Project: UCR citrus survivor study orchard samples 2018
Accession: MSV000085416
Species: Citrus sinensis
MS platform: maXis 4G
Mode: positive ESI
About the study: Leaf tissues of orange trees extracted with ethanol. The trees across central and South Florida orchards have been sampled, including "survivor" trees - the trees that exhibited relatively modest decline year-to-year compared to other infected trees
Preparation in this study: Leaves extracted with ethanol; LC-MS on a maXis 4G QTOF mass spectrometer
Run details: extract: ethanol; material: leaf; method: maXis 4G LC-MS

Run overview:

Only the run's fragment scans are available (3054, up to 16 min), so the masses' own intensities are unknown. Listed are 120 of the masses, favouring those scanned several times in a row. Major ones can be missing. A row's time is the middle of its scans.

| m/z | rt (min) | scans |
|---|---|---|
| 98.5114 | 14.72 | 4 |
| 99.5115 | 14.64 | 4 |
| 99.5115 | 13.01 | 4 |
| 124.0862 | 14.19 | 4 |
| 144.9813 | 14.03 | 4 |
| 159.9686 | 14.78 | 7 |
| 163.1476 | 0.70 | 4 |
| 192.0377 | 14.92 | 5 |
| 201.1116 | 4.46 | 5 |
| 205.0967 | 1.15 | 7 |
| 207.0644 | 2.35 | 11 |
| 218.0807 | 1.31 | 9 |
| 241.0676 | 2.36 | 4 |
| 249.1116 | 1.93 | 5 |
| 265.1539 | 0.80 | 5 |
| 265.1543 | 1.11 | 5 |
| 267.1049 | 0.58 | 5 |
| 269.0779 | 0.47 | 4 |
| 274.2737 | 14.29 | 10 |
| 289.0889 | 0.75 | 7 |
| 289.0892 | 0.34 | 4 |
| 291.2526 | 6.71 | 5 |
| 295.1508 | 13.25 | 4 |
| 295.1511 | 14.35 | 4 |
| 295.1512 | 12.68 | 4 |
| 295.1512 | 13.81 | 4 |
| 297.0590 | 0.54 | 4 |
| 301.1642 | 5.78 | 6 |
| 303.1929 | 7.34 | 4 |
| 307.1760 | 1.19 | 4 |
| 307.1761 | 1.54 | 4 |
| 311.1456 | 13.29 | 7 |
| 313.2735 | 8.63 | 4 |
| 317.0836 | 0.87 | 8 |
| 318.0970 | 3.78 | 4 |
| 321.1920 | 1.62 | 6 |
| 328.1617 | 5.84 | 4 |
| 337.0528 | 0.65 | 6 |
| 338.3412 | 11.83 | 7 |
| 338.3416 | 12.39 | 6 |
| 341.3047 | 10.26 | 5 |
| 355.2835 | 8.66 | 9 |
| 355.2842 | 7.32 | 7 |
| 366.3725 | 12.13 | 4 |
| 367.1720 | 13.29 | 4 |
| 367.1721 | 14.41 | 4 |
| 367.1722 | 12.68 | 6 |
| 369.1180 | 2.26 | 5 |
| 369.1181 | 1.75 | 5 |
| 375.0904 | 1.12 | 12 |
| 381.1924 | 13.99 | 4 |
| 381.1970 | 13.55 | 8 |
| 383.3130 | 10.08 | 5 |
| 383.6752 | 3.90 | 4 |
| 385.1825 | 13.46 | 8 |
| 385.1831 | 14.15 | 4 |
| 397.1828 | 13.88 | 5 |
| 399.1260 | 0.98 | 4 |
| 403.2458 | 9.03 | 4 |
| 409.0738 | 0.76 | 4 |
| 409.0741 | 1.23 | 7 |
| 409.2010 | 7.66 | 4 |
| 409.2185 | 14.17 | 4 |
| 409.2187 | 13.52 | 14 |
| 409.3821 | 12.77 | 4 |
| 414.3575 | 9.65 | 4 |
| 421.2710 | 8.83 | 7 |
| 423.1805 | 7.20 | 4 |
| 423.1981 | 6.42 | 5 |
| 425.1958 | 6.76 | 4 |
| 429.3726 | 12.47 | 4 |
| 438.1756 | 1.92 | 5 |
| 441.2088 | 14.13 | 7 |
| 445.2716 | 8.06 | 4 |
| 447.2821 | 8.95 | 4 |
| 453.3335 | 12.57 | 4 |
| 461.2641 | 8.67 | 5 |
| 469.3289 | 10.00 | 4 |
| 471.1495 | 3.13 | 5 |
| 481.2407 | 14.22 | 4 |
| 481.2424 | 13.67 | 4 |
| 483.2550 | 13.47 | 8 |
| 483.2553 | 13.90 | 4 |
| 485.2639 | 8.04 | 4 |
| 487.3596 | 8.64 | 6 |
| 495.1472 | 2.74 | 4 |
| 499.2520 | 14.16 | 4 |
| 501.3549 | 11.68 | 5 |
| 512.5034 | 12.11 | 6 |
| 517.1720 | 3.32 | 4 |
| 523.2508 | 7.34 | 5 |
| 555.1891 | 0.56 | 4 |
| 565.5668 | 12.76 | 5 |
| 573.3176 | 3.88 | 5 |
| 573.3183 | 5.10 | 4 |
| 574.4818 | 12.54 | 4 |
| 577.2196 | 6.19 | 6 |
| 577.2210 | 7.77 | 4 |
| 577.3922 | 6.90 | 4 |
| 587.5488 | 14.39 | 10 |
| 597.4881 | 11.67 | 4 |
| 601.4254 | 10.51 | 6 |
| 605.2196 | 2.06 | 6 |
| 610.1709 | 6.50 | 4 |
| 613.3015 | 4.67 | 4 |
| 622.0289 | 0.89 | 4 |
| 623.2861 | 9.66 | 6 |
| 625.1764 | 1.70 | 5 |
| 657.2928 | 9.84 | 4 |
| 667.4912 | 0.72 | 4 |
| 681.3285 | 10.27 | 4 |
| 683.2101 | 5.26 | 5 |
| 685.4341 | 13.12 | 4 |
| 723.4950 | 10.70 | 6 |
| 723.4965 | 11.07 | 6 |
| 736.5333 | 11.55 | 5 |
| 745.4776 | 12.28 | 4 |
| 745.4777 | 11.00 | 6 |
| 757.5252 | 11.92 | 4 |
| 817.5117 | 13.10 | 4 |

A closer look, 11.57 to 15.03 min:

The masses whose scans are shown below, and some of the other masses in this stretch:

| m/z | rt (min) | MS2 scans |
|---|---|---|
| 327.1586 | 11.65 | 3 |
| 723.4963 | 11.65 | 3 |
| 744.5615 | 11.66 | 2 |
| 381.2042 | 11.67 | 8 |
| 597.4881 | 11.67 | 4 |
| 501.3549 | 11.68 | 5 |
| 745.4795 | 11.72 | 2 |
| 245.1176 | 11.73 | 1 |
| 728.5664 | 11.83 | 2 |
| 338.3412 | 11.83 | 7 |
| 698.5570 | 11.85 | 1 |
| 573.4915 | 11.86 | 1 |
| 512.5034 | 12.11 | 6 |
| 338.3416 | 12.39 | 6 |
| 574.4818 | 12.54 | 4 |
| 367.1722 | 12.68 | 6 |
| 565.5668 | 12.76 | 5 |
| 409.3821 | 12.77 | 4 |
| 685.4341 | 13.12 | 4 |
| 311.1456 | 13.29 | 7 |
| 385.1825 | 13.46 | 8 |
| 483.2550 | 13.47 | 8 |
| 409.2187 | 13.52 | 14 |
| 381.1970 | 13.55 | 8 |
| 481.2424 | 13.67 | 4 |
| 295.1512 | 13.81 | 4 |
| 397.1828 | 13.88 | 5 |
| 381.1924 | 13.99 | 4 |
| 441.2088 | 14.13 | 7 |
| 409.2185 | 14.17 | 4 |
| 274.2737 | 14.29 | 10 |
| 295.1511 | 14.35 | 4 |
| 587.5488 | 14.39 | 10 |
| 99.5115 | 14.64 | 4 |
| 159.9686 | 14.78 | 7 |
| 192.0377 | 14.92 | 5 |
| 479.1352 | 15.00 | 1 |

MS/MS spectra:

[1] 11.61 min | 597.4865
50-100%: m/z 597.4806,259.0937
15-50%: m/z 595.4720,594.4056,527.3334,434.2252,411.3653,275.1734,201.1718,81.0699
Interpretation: By mass alone: 81.0699 C6H9+.

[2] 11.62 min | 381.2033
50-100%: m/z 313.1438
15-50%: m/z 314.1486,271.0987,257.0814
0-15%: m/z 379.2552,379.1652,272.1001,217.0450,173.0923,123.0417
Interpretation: Best ion formula, uncertain: C22H30NaO4+.

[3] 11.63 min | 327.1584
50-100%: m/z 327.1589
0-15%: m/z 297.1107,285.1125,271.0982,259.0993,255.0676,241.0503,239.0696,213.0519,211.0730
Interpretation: The ion is C20H23O4+. A better scan would help confirm this.

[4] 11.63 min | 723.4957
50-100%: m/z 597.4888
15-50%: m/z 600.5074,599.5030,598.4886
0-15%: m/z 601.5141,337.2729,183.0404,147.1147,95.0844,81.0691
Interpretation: Best ion formula, uncertain: C41H72O8P+. A better scan would help confirm this.

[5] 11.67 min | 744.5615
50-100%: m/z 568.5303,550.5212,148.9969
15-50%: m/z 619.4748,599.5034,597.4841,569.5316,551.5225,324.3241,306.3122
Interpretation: The ion is C41H78NO10+. A better scan would help confirm this.

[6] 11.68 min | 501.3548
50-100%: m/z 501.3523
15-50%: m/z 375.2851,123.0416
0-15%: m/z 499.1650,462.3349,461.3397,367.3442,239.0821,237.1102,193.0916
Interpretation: Best ion formula, uncertain: C29H50NaO5+. This ion alone may not settle the call.

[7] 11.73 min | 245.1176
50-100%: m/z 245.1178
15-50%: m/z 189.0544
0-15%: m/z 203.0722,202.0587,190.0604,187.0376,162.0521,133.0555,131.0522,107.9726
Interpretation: Losses from the precursor: C4H8 to 189.0544.

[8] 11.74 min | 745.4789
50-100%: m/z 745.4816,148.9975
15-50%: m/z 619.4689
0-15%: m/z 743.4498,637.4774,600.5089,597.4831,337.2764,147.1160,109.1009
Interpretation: By mass alone: 147.1160 C11H15+, 109.1009 C8H13+.

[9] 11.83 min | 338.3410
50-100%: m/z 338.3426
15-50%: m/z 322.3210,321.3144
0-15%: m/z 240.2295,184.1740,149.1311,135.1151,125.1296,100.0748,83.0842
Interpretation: Losses from the precursor: NH3 to 321.3144. By mass alone: 100.0748 C5H10NO+.

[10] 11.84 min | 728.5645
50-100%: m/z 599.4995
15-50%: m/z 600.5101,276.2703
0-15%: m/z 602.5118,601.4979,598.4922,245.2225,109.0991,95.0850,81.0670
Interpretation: The ion is C41H78NO9+. A better scan would help confirm this. (p = 0.93).
Fragment ions: 600.5101 = C39H68O4+• | 599.4995 = C39H67O4+ | 598.4922 = C39H66O4+• | 95.0850 = C7H11+

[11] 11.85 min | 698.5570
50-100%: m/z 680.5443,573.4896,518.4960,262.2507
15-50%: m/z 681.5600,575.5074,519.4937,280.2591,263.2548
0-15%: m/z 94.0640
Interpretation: Best ion formula, uncertain: C40H76NO8+.

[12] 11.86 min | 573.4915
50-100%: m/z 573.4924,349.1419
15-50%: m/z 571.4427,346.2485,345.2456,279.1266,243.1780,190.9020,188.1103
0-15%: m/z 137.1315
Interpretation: By mass alone: 137.1315 C10H17+.

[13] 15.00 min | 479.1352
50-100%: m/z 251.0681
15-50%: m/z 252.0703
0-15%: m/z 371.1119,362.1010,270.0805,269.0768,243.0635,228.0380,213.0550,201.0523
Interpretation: Candidate ion formulas, none certain: C22H22F3N4O3S+, score 0.43.

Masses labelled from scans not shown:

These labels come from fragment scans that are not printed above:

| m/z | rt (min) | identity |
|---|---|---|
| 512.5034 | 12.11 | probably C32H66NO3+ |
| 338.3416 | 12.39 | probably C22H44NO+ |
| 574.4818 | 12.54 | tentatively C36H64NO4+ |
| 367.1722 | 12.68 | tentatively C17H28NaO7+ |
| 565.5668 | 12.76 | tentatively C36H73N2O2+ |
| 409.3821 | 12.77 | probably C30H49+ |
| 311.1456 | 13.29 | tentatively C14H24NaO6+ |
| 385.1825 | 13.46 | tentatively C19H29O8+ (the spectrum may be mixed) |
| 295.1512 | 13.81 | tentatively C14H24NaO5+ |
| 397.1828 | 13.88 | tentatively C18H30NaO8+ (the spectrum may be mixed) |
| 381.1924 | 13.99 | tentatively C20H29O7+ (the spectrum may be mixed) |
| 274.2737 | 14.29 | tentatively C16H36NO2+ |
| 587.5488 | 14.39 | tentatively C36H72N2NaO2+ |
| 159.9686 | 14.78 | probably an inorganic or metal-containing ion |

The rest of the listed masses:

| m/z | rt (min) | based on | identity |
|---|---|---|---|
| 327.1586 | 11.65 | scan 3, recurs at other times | probably C20H23O4+ (perhaps background, or a peak's tail) |
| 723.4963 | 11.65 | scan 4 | tentatively C41H72O8P+ |
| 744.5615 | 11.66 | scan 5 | probably C41H78NO10+ |
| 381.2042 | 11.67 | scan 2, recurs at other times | tentatively C22H30NaO4+ (perhaps background, or a peak's tail) |
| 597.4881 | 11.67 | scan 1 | unlabelled |
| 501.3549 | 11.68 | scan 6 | tentatively C29H50NaO5+ |
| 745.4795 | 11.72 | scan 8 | unlabelled |
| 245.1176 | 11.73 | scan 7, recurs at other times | unlabelled (perhaps background, or a peak's tail) |
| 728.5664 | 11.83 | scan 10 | probably C41H78NO9+ |
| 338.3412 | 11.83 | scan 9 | unlabelled |
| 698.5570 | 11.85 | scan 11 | tentatively C40H76NO8+ |
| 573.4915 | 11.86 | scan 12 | unlabelled |
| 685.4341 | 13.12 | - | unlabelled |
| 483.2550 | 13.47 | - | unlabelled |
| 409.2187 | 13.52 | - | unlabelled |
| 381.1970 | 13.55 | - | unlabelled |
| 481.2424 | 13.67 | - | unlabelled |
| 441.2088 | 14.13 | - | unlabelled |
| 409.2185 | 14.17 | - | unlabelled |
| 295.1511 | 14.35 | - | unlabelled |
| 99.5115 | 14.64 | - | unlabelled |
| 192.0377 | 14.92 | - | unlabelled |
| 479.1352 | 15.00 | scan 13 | unlabelled |